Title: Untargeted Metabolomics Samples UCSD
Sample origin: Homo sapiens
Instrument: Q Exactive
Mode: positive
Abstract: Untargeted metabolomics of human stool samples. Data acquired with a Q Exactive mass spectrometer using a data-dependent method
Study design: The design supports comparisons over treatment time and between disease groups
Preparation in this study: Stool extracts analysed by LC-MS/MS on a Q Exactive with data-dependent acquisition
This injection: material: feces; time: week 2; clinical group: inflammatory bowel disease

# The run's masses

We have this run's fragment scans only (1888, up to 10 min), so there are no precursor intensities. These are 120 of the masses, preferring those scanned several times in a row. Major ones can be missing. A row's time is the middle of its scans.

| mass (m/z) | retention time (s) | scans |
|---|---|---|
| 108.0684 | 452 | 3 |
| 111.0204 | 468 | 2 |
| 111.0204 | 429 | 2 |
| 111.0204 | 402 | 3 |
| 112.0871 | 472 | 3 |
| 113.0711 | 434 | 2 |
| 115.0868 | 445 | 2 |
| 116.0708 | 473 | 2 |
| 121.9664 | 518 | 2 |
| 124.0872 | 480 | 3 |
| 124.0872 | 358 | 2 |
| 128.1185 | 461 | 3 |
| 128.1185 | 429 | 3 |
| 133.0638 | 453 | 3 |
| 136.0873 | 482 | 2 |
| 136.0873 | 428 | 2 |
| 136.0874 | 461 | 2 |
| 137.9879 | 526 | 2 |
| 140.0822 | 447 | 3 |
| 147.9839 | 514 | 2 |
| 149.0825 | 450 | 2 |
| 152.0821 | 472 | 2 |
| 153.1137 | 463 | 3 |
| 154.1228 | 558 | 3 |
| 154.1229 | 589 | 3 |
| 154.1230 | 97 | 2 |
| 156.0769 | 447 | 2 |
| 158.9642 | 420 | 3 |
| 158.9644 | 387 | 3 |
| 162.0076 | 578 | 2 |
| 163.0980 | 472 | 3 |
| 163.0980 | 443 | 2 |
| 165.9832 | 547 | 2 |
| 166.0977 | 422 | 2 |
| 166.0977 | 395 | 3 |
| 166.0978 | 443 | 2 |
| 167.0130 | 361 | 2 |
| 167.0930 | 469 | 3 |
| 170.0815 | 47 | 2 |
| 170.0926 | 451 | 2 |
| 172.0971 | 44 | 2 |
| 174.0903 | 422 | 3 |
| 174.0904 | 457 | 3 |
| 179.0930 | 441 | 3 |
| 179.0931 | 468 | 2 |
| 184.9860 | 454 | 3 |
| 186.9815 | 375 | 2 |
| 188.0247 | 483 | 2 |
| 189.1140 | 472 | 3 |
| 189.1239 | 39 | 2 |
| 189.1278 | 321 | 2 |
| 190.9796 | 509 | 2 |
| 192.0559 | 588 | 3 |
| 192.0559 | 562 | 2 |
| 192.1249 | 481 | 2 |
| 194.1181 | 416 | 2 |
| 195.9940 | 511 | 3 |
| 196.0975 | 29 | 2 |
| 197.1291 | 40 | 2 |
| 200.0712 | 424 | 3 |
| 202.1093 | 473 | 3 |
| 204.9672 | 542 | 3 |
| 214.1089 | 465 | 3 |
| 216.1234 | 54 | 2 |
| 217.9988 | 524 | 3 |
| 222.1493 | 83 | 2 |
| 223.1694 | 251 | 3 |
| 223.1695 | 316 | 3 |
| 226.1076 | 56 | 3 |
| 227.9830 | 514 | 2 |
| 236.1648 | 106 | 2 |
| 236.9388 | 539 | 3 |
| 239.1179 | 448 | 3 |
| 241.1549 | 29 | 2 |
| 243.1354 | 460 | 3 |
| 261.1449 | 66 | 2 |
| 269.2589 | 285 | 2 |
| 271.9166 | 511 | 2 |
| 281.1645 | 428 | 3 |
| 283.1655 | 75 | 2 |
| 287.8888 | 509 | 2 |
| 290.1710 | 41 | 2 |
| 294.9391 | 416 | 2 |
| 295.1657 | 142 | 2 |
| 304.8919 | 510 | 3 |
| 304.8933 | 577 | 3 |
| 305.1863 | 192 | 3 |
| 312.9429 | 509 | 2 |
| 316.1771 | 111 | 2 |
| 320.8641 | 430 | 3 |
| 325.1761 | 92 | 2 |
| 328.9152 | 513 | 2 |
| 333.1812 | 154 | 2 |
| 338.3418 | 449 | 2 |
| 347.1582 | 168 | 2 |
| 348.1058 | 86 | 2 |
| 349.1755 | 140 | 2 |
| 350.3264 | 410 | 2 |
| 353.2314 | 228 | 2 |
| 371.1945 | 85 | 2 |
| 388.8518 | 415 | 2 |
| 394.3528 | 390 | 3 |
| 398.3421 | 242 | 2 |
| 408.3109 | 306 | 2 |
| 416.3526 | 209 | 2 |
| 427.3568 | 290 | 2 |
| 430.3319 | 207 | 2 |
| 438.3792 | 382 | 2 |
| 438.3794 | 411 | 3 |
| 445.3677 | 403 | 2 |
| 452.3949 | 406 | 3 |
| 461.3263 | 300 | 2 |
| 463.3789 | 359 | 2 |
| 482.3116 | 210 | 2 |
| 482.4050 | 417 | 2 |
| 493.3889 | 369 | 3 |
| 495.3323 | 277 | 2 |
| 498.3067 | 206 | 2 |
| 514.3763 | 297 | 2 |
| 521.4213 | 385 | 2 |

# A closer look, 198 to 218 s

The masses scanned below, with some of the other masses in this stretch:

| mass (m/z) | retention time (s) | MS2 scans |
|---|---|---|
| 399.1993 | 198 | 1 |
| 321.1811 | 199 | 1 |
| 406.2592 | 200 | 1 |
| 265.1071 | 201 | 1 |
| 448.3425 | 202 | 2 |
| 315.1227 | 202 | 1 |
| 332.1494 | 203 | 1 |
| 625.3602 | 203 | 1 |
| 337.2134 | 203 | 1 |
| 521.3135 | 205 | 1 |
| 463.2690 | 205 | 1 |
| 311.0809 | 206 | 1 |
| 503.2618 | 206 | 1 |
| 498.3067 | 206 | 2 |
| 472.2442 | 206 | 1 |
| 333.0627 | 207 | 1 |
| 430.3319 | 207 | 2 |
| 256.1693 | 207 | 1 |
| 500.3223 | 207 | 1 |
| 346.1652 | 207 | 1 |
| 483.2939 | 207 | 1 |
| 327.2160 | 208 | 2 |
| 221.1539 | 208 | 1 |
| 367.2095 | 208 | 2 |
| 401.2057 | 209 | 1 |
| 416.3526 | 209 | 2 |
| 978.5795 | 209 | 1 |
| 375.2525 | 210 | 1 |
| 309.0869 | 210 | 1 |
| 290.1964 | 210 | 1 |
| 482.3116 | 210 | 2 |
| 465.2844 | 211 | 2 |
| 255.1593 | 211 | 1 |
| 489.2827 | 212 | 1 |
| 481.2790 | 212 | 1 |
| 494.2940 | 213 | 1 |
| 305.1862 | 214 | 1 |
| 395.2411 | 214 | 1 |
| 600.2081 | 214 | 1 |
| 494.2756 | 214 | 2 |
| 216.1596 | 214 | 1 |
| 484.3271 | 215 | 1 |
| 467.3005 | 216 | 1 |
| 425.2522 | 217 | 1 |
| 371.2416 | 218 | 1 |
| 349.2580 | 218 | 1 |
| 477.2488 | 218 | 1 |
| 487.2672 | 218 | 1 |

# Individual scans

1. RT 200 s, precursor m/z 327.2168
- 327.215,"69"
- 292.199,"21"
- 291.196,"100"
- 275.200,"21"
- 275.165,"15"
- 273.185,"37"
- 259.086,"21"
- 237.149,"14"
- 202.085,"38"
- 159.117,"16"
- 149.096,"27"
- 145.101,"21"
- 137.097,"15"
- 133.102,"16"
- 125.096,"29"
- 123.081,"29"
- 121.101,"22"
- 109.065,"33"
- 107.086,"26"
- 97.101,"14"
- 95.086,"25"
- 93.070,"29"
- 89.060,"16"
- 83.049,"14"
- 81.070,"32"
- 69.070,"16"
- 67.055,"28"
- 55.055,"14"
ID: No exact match. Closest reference: FA 18:2;O3 ([M+H-2H2O]+ 293.2111), shifted by +34.0055 (+H2O2). That gives C18H31O5+. The link is tentative.
Assigned peaks: 327.215 C18H31O5+ (precursor) | 291.196 C18H27O3+ | 273.185 C18H25O2+ | 159.117 C12H15+ | 149.096 C10H13O+ | 145.101 C11H13+ | 137.097 C9H13O+ | 133.102 C10H13+ | 125.096 C8H13O+ | 123.081 C8H11O+ | 121.101 C9H13+ | 109.065 C7H9O+ | 107.086 C8H11+ | 97.101 C7H13+ | 95.086 C7H11+ | 93.070 C7H9+ | 81.070 C6H9+ | 69.070 C5H9+ | 67.055 C5H7+ | 55.055 C4H7+

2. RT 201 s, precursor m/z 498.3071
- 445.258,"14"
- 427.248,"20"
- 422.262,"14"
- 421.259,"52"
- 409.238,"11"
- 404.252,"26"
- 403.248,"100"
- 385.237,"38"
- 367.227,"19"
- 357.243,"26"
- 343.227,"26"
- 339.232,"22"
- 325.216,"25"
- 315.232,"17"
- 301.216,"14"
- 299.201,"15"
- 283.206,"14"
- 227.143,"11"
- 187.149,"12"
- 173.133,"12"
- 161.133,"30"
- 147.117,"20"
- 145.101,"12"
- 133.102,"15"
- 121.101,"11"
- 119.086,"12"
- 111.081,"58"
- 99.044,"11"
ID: Ion C26H44NO8+, likely [M+NH4]+ of C26H40O8; structure open.
Assigned peaks: 445.258 C26H37O6+ | 427.248 C26H35O5+ | 421.259 C24H37O6+ | 409.238 C26H33O4+ | 403.248 C24H35O5+ | 385.237 C24H33O4+ | 367.227 C24H31O3+ | 357.243 C23H33O3+ | 339.232 C23H31O2+ | 315.232 C21H31O2+ | 301.216 C20H29O2+ | 227.143 C16H19O+ | 187.149 C14H19+ | 173.133 C13H17+ | 161.133 C12H17+ | 147.117 C11H15+ | 145.101 C11H13+ | 133.102 C10H13+ | 121.101 C9H13+ | 119.086 C9H11+ | 111.081 C7H11O+ | 99.044 C5H7O2+

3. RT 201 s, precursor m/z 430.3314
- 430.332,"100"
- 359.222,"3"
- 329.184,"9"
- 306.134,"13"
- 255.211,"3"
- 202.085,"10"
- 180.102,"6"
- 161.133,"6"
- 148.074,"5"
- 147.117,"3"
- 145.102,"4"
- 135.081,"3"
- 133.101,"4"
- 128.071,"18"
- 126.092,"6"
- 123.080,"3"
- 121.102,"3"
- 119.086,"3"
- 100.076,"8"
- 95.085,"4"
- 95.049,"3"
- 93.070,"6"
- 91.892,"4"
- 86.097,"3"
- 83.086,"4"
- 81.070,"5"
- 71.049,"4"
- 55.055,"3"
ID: Best ion formula, uncertain: C27H44NO3+.
Assigned peaks: 430.332 C27H44NO3+ (precursor) | 255.211 C19H27+ | 180.102 C10H14NO2+ | 161.133 C12H17+ | 147.117 C11H15+ | 145.102 C11H13+ | 135.081 C9H11O+ | 133.101 C10H13+ | 128.071 C6H10NO2+ | 126.092 C7H12NO+ | 123.080 C8H11O+ | 121.102 C9H13+ | 119.086 C9H11+ | 100.076 C5H10NO+ | 95.085 C7H11+ | 95.049 C6H7O+ | 93.070 C7H9+ | 86.097 C5H12N+ | 83.086 C6H11+ | 81.070 C6H9+ | 71.049 C4H7O+ | 55.055 C4H7+

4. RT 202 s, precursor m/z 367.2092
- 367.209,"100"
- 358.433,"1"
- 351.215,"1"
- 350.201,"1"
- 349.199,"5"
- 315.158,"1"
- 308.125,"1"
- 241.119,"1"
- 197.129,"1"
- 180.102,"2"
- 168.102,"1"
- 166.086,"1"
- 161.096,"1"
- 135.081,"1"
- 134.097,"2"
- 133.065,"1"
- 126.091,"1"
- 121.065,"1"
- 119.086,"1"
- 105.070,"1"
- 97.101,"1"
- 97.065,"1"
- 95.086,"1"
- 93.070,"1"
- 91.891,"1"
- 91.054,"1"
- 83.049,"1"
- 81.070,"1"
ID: Best ion formula, uncertain: C18H32NaO6+. A better scan would help confirm this.
Assigned peaks: 367.209 C18H32NaO6+ (precursor) | 349.199 C18H30NaO5+ | 161.096 C11H13O+ | 135.081 C9H11O+ | 133.065 C9H9O+ | 121.065 C8H9O+ | 119.086 C9H11+ | 105.070 C8H9+ | 97.101 C7H13+ | 97.065 C6H9O+ | 95.086 C7H11+ | 93.070 C7H9+ | 91.054 C7H7+ | 83.049 C5H7O+ | 81.070 C6H9+

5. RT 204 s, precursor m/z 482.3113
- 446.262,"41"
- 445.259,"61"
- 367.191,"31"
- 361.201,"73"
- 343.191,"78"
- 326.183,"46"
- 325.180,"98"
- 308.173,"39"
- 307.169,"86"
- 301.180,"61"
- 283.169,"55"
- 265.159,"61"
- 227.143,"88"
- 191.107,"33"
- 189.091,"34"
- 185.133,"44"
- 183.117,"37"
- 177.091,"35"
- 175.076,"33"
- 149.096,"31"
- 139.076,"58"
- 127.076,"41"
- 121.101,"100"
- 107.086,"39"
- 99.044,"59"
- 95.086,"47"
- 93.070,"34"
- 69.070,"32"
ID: Ion C26H44NO7+, likely [M+NH4]+ of C26H40O7; structure open. A better scan would help confirm this.
Assigned peaks: 265.159 C19H21O+ | 227.143 C16H19O+ | 191.107 C12H15O2+ | 189.091 C12H13O2+ | 185.133 C14H17+ | 183.117 C14H15+ | 177.091 C11H13O2+ | 175.076 C11H11O2+ | 149.096 C10H13O+ | 139.076 C8H11O2+ | 127.076 C7H11O2+ | 121.101 C9H13+ | 107.086 C8H11+ | 99.044 C5H7O2+ | 95.086 C7H11+ | 93.070 C7H9+ | 69.070 C5H9+

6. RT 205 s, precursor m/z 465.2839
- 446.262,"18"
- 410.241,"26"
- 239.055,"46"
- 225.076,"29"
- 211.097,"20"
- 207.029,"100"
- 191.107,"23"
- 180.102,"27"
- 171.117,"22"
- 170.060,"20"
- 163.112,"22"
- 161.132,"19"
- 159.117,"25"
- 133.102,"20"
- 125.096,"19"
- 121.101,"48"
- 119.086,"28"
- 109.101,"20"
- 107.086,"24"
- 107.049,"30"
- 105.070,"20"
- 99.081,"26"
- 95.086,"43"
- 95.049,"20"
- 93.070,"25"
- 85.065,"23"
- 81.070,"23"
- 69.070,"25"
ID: Appears at about the same time as scan 5, and the two masses fit one molecule, C26H40O7, as [M+NH4]+ there and [M+H]+ here. The ion is then C26H41O7+.
Assigned peaks: 239.055 C11H11O6+ | 225.076 C11H13O5+ | 211.097 C11H15O4+ | 207.029 C10H7O5+ | 191.107 C12H15O2+ | 171.117 C13H15+ | 163.112 C11H15O+ | 161.132 C12H17+ | 159.117 C12H15+ | 133.102 C10H13+ | 125.096 C8H13O+ | 121.101 C9H13+ | 119.086 C9H11+ | 109.101 C8H13+ | 107.086 C8H11+ | 107.049 C7H7O+ | 105.070 C8H9+ | 99.081 C6H11O+ | 95.086 C7H11+ | 95.049 C6H7O+ | 93.070 C7H9+ | 85.065 C5H9O+ | 81.070 C6H9+ | 69.070 C5H9+

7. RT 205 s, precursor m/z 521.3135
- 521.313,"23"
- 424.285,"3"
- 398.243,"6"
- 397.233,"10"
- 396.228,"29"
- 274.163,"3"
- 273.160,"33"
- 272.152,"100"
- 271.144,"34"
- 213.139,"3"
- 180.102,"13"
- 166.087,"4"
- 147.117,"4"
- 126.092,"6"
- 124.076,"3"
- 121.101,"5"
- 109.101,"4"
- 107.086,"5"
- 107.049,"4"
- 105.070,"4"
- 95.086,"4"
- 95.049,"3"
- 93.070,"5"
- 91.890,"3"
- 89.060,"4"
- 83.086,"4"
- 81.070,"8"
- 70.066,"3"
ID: Fragments with one fitting formula: 126.092 C7H12NO+, 121.101 C9H13+, 107.086 C8H11+, 81.070 C6H9+. Formula: undetermined. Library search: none.

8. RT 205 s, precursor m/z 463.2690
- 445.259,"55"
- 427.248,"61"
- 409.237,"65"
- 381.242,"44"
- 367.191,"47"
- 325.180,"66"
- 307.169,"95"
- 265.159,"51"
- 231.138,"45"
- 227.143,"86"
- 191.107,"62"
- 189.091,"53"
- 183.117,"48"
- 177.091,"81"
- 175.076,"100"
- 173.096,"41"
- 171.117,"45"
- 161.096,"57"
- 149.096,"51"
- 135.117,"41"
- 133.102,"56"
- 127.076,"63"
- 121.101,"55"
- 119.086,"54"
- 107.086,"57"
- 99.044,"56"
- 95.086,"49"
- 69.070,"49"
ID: Best ion formula, uncertain: C26H39O7+.
Assigned peaks: 445.259 C26H37O6+ | 427.248 C26H35O5+ | 409.237 C26H33O4+ | 381.242 C25H33O3+ | 367.191 C23H27O4+ | 231.138 C15H19O2+ | 227.143 C16H19O+ | 191.107 C12H15O2+ | 189.091 C12H13O2+ | 183.117 C14H15+ | 177.091 C11H13O2+ | 175.076 C11H11O2+ | 173.096 C12H13O+ | 171.117 C13H15+ | 161.096 C11H13O+ | 149.096 C10H13O+ | 135.117 C10H15+ | 133.102 C10H13+ | 127.076 C7H11O2+ | 121.101 C9H13+ | 119.086 C9H11+ | 107.086 C8H11+ | 99.044 C5H7O2+ | 95.086 C7H11+ | 69.070 C5H9+

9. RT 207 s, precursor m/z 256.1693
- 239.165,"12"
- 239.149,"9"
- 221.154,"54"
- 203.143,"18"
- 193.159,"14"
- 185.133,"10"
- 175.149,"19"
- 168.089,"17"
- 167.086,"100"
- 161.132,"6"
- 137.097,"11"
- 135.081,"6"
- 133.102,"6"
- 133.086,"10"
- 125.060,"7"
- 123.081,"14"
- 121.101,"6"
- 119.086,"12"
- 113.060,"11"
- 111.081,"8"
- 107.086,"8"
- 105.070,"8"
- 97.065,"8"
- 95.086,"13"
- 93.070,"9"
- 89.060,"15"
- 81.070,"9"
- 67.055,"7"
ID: The ion is C17H22NO+.
Assigned peaks: 203.143 C14H19O+ | 185.133 C14H17+ | 175.149 C13H19+ | 167.086 C13H11+ | 161.132 C12H17+ | 137.097 C9H13O+ | 135.081 C9H11O+ | 133.102 C10H13+ | 123.081 C8H11O+ | 121.101 C9H13+ | 119.086 C9H11+ | 111.081 C7H11O+ | 107.086 C8H11+ | 105.070 C8H9+ | 97.065 C6H9O+ | 95.086 C7H11+ | 93.070 C7H9+ | 81.070 C6H9+ | 67.055 C5H7+

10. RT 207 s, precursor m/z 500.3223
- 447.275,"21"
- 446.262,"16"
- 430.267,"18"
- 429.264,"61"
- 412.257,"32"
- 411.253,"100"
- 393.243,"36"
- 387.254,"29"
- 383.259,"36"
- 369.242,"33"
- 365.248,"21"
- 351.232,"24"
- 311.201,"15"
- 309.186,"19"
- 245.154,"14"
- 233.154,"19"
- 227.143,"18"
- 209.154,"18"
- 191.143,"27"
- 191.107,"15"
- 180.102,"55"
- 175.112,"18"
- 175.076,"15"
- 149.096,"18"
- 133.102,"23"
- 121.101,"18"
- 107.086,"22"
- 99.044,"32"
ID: Best ion formula, uncertain: C26H46NO8+.
Assigned peaks: 447.275 C26H39O6+ | 429.264 C26H37O5+ | 411.253 C26H35O4+ | 387.254 C24H35O4+ | 383.259 C25H35O3+ | 369.242 C24H33O3+ | 365.248 C25H33O2+ | 351.232 C24H31O2+ | 245.154 C16H21O2+ | 233.154 C15H21O2+ | 227.143 C16H19O+ | 209.154 C13H21O2+ | 191.143 C13H19O+ | 191.107 C12H15O2+ | 180.102 C10H14NO2+ | 175.112 C12H15O+ | 175.076 C11H11O2+ | 149.096 C10H13O+ | 133.102 C10H13+ | 121.101 C9H13+ | 107.086 C8H11+ | 99.044 C5H7O2+

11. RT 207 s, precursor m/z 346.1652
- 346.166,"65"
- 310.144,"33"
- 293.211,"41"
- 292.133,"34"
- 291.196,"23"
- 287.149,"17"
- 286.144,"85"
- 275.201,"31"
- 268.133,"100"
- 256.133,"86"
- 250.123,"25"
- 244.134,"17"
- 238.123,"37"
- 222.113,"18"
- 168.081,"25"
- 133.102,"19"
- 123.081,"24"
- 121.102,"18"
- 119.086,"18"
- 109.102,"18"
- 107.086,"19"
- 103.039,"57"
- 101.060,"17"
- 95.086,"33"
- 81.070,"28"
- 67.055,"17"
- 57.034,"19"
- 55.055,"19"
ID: Ion C19H24NO5+, likely [M+H]+ of C19H23NO5; structure open.
Assigned peaks: 346.166 C19H24NO5+ (precursor) | 310.144 C19H20NO3+ | 292.133 C19H18NO2+ | 286.144 C17H20NO3+ | 268.133 C17H18NO2+ | 256.133 C16H18NO2+ | 250.123 C17H16NO+ | 244.134 C15H18NO2+ | 238.123 C16H16NO+ | 222.113 C12H16NO3+ | 168.081 C12H10N+ | 133.102 C10H13+ | 123.081 C8H11O+ | 121.102 C9H13+ | 119.086 C9H11+ | 109.102 C8H13+ | 107.086 C8H11+ | 103.039 C4H7O3+ | 101.060 C5H9O2+ | 95.086 C7H11+ | 81.070 C6H9+ | 67.055 C5H7+ | 57.034 C3H5O+ | 55.055 C4H7+

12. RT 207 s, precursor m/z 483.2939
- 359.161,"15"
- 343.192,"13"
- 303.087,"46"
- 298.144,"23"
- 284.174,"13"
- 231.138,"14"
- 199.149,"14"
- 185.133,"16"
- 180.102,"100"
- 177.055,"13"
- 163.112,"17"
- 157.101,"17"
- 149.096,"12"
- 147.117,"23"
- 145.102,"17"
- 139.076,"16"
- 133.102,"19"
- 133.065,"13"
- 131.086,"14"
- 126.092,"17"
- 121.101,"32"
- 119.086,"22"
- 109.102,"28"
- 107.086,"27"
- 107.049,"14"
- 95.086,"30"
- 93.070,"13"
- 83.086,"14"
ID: Best ion formula, uncertain: C26H43O8+. This ion alone may not settle the call.
Assigned peaks: 231.138 C15H19O2+ | 199.149 C15H19+ | 185.133 C14H17+ | 177.055 C10H9O3+ | 163.112 C11H15O+ | 157.101 C12H13+ | 149.096 C10H13O+ | 147.117 C11H15+ | 145.102 C11H13+ | 139.076 C8H11O2+ | 133.102 C10H13+ | 133.065 C9H9O+ | 131.086 C10H11+ | 121.101 C9H13+ | 119.086 C9H11+ | 109.102 C8H13+ | 107.086 C8H11+ | 107.049 C7H7O+ | 95.086 C7H11+ | 93.070 C7H9+ | 83.086 C6H11+

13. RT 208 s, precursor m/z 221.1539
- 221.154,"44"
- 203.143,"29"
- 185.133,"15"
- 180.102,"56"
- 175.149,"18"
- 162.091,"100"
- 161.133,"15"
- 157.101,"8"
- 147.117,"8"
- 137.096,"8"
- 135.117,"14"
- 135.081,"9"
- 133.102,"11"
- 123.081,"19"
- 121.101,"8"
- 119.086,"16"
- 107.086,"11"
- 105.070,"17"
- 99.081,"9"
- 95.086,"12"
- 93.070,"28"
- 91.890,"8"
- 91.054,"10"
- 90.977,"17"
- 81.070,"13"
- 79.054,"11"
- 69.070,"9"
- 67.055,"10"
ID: The ion is C14H21O2+.
Assigned peaks: 221.154 C14H21O2+ (precursor) | 203.143 C14H19O+ | 185.133 C14H17+ | 175.149 C13H19+ | 161.133 C12H17+ | 157.101 C12H13+ | 147.117 C11H15+ | 137.096 C9H13O+ | 135.117 C10H15+ | 135.081 C9H11O+ | 133.102 C10H13+ | 123.081 C8H11O+ | 121.101 C9H13+ | 119.086 C9H11+ | 107.086 C8H11+ | 105.070 C8H9+ | 99.081 C6H11O+ | 95.086 C7H11+ | 93.070 C7H9+ | 91.054 C7H7+ | 81.070 C6H9+ | 79.054 C6H7+ | 69.070 C5H9+ | 67.055 C5H7+

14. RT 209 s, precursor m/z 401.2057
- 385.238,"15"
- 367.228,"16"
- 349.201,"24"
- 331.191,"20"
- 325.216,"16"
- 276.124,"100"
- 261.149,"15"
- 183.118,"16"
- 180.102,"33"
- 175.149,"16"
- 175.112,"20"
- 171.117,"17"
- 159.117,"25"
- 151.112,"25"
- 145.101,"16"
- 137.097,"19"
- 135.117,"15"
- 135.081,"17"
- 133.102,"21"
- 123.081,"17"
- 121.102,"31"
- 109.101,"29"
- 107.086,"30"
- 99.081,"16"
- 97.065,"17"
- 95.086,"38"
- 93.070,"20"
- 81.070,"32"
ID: Fragments with one fitting formula: 171.117 C13H15+, 159.117 C12H15+, 151.112 C10H15O+, 145.101 C11H13+, 137.097 C9H13O+, 135.117 C10H15+, 135.081 C9H11O+, 133.102 C10H13+, 123.081 C8H11O+, 121.102 C9H13+, 109.101 C8H13+, 107.086 C8H11+, 99.081 C6H11O+, 97.065 C6H9O+, 95.086 C7H11+, 93.070 C7H9+, 81.070 C6H9+. Formula: undetermined. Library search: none.

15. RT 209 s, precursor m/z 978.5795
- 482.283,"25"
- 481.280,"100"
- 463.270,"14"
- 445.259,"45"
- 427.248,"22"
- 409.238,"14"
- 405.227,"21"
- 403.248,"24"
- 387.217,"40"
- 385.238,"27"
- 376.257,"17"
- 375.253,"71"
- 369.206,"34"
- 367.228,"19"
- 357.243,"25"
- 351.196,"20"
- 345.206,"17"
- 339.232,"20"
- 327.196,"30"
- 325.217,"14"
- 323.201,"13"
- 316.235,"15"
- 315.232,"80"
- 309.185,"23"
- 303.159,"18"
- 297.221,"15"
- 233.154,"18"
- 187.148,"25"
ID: Elutes with scan 2, and together they fit one molecule, C26H40O8, as [M+NH4]+ there and [2M+NH4]+ here. Going by this scan only: Formula: undetermined. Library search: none.

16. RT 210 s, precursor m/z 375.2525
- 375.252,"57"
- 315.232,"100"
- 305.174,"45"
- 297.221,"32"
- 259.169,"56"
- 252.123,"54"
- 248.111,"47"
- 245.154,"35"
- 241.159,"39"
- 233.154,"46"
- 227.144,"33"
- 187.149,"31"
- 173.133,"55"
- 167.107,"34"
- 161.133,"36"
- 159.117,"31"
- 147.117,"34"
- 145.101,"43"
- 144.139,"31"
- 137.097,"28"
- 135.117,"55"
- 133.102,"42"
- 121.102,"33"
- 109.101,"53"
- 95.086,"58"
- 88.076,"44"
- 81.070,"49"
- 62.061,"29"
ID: Best ion formula, uncertain: C23H35O4+.
Assigned peaks: 375.252 C23H35O4+ (precursor) | 315.232 C21H31O2+ | 305.174 C18H25O4+ | 297.221 C21H29O+ | 259.169 C17H23O2+ | 245.154 C16H21O2+ | 241.159 C17H21O+ | 233.154 C15H21O2+ | 227.144 C16H19O+ | 187.149 C14H19+ | 173.133 C13H17+ | 167.107 C10H15O2+ | 161.133 C12H17+ | 159.117 C12H15+ | 147.117 C11H15+ | 145.101 C11H13+ | 137.097 C9H13O+ | 135.117 C10H15+ | 133.102 C10H13+ | 121.102 C9H13+ | 109.101 C8H13+ | 95.086 C7H11+ | 81.070 C6H9+

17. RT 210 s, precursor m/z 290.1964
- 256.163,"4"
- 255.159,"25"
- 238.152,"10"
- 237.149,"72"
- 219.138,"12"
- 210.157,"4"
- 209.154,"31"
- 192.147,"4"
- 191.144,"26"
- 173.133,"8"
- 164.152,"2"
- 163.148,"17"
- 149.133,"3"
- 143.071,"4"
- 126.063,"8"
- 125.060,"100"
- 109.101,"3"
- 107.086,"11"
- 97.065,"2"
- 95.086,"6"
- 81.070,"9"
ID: Ion C14H28NO5+, likely [M+NH4]+ of C14H24O5; structure open.
Assigned peaks: 255.159 C14H23O4+ | 237.149 C14H21O3+ | 219.138 C14H19O2+ | 209.154 C13H21O2+ | 191.144 C13H19O+ | 173.133 C13H17+ | 163.148 C12H19+ | 125.060 C7H9O2+ | 107.086 C8H11+ | 95.086 C7H11+ | 81.070 C6H9+

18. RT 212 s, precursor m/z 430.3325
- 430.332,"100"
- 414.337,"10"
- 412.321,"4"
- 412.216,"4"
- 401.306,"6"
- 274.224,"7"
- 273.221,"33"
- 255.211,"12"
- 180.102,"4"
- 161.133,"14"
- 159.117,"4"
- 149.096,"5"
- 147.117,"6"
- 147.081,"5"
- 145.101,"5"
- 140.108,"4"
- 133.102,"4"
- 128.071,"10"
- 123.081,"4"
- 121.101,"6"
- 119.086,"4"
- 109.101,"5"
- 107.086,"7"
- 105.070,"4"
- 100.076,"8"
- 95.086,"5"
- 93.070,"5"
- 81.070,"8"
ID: The ion is C27H44NO3+. Likely class: Steroids and steroid derivatives.
Assigned peaks: 430.332 C27H44NO3+ (precursor) | 412.321 C27H42NO2+ | 401.306 C26H41O3+ | 273.221 C19H29O+ | 255.211 C19H27+ | 180.102 C10H14NO2+ | 161.133 C12H17+ | 159.117 C12H15+ | 149.096 C10H13O+ | 147.117 C11H15+ | 147.081 C10H11O+ | 145.101 C11H13+ | 140.108 C8H14NO+ | 133.102 C10H13+ | 128.071 C6H10NO2+ | 123.081 C8H11O+ | 121.101 C9H13+ | 119.086 C9H11+ | 109.101 C8H13+ | 107.086 C8H11+ | 105.070 C8H9+ | 100.076 C5H10NO+ | 95.086 C7H11+ | 93.070 C7H9+ | 81.070 C6H9+

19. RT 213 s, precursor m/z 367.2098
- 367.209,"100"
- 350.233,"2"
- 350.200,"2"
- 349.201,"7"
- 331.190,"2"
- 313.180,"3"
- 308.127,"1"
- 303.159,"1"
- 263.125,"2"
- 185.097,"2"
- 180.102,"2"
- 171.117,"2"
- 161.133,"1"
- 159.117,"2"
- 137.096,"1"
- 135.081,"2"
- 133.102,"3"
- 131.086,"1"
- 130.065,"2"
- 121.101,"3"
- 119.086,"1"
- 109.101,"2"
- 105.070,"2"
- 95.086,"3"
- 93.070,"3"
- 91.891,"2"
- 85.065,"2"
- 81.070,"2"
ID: Best ion formula, uncertain: C18H32NaO6+.
Assigned peaks: 367.209 C18H32NaO6+ (precursor) | 263.125 C13H20NaO4+ | 185.097 C13H13O+ | 171.117 C13H15+ | 161.133 C12H17+ | 159.117 C12H15+ | 137.096 C9H13O+ | 135.081 C9H11O+ | 133.102 C10H13+ | 131.086 C10H11+ | 121.101 C9H13+ | 119.086 C9H11+ | 109.101 C8H13+ | 105.070 C8H9+ | 95.086 C7H11+ | 93.070 C7H9+ | 85.065 C5H9O+ | 81.070 C6H9+
Ranked candidates for C18H32O6 [M+Na]+: 19% FA 18:2+4O, CCC(O)C1CC(O)C(C=CC(O)CCCCCCCC(=O)O)O1 | 5% delta10-13-PhytoF, CCC1OC(C(O)C=CC(O)CCCCCCCC(=O)O)CC1O | 5% delta14-9-PhytoF, CCC(O)C=CC(O)C1CC(O)C(CCCCCCCC(=O)O)O1 | 71% none of these

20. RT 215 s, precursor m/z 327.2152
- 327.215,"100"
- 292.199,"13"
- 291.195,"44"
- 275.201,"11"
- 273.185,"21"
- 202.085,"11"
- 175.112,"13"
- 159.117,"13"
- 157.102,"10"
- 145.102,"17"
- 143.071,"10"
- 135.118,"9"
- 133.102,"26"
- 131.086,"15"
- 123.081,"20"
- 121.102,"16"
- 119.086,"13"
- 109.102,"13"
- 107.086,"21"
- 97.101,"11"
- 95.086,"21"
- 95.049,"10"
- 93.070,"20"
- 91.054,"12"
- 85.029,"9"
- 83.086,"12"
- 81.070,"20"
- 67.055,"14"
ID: Losses from the precursor: 2 H2O to 291.195. Fragments with one fitting formula: 159.117 C12H15+, 157.102 C12H13+, 145.102 C11H13+, 135.118 C10H15+, 133.102 C10H13+, 131.086 C10H11+, 123.081 C8H11O+, 121.102 C9H13+, 119.086 C9H11+, 109.102 C8H13+, 107.086 C8H11+, 97.101 C7H13+, 95.086 C7H11+, 95.049 C6H7O+, 93.070 C7H9+, 91.054 C7H7+, 85.029 C4H5O2+, 83.086 C6H11+, 81.070 C6H9+, 67.055 C5H7+. Often a marker: 91.054 (benzyl or tropylium); isomers are possible. Formula: undetermined. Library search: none.

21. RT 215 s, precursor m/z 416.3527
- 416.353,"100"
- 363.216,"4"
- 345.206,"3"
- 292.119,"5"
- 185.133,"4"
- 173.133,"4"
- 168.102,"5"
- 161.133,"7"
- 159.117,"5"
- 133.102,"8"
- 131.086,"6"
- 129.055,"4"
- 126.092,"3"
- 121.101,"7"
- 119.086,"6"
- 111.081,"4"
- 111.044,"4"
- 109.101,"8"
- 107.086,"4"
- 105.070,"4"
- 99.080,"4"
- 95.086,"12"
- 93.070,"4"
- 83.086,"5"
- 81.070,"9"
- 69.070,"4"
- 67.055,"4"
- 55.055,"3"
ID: Ion C27H46NO2+, likely [M+H]+ of C27H45NO2; structure open.
Assigned peaks: 416.353 C27H46NO2+ (precursor) | 185.133 C14H17+ | 173.133 C13H17+ | 168.102 C9H14NO2+ | 161.133 C12H17+ | 159.117 C12H15+ | 133.102 C10H13+ | 131.086 C10H11+ | 126.092 C7H12NO+ | 121.101 C9H13+ | 119.086 C9H11+ | 111.081 C7H11O+ | 111.044 C6H7O2+ | 109.101 C8H13+ | 107.086 C8H11+ | 105.070 C8H9+ | 99.080 C6H11O+ | 95.086 C7H11+ | 93.070 C7H9+ | 83.086 C6H11+ | 81.070 C6H9+ | 69.070 C5H9+ | 67.055 C5H7+ | 55.055 C4H7+
Ranked candidates for C27H45NO2 [M+H]+: 17% Tomatidine, CC1CCC2(NC1)OC1CC3C4CCC5CC(O)CCC5(C)C4CCC3(C)C1C2C | 83% none of these

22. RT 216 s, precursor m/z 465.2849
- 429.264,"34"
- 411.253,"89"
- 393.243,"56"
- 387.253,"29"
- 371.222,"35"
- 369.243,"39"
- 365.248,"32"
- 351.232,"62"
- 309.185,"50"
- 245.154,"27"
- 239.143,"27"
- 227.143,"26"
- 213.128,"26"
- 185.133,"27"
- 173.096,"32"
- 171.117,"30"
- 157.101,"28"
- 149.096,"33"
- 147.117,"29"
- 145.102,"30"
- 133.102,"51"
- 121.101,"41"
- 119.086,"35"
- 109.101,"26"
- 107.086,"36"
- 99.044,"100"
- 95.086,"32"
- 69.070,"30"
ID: This mass peaks at the same time as that of scan 5, and together they fit one molecule, C26H40O7, as [M+NH4]+ there and [M+H]+ here. The ion is then C26H41O7+.
Assigned peaks: 429.264 C26H37O5+ | 411.253 C26H35O4+ | 393.243 C26H33O3+ | 387.253 C24H35O4+ | 371.222 C23H31O4+ | 369.243 C24H33O3+ | 365.248 C25H33O2+ | 351.232 C24H31O2+ | 245.154 C16H21O2+ | 239.143 C17H19O+ | 227.143 C16H19O+ | 213.128 C15H17O+ | 185.133 C14H17+ | 173.096 C12H13O+ | 171.117 C13H15+ | 157.101 C12H13+ | 149.096 C10H13O+ | 147.117 C11H15+ | 145.102 C11H13+ | 133.102 C10H13+ | 121.101 C9H13+ | 119.086 C9H11+ | 109.101 C8H13+ | 107.086 C8H11+ | 99.044 C5H7O2+ | 95.086 C7H11+ | 69.070 C5H9+

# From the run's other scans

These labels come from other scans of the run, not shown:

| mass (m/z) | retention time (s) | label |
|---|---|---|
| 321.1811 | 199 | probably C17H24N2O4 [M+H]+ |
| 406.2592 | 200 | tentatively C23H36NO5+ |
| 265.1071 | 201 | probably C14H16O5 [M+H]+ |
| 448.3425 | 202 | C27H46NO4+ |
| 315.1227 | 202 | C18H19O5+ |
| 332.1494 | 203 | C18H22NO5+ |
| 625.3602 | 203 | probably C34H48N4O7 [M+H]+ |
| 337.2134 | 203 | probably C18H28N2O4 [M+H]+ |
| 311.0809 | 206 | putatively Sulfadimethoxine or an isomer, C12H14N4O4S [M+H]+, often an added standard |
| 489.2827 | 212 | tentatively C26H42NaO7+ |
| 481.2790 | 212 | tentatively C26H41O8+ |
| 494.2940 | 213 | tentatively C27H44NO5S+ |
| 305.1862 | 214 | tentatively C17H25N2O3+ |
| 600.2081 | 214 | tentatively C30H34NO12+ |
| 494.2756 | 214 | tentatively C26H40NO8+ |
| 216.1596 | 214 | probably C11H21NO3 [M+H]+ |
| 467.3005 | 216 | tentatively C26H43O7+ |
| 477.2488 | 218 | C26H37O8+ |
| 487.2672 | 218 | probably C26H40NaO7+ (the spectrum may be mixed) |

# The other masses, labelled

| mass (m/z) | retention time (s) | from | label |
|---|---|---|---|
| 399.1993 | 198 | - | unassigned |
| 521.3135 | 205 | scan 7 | unassigned |
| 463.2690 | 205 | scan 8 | tentatively C26H39O7+ |
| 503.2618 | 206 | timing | probably [M+Na]+ of the molecule that gives 498.3067 (C26H40O8) |
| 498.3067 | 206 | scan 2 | probably C26H40O8 [M+NH4]+ |
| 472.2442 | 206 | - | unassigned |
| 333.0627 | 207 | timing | probably [M+Na]+ of the molecule that gives 311.0809 (putatively Sulfadimethoxine or an isomer), often an added standard |
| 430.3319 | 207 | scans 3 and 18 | tentatively C27H44NO3+ |
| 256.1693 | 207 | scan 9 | C17H22NO+ |
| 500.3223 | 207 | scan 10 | tentatively C26H46NO8+ |
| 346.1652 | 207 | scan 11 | probably C19H23NO5 [M+H]+ |
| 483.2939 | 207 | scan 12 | tentatively C26H43O8+ |
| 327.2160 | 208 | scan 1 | C18H31O5+ |
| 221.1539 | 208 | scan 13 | C14H21O2+ |
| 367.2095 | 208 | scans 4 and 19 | tentatively C18H32NaO6+ |
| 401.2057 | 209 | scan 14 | unassigned |
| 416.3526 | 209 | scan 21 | probably C27H45NO2 [M+H]+ |
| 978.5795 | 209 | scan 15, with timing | probably [2M+NH4]+ of the molecule that gives 498.3067 (C26H40O8) |
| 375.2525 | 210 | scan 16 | tentatively C23H35O4+ |
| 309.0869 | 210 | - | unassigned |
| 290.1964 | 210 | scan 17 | probably C14H24O5 [M+NH4]+ |
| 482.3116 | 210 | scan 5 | probably C26H40O7 [M+NH4]+ |
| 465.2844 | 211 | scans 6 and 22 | probably C26H40O7 [M+H]+ |
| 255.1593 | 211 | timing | probably [M+H-H2O]+ of the molecule that gives 290.1964 (C14H24O5) |
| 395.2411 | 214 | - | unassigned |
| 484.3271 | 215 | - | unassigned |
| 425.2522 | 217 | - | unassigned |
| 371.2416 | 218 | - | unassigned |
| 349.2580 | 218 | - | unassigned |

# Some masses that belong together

- At 206 s, 2 masses probably come from one molecule, putatively Sulfadimethoxine or an isomer (C12H14N4O4S), often an added standard: 311.0809 [M+H]+ and 333.0627 [M+Na]+.
- At 206 s, 3 masses probably come from one molecule, C26H40O8: 498.3067 [M+NH4]+, 503.2618 [M+Na]+ and 978.5795 [2M+NH4]+.
- At 210 s, 2 masses probably come from one molecule, C14H24O5: 290.1964 [M+NH4]+ and 255.1593 [M+H-H2O]+.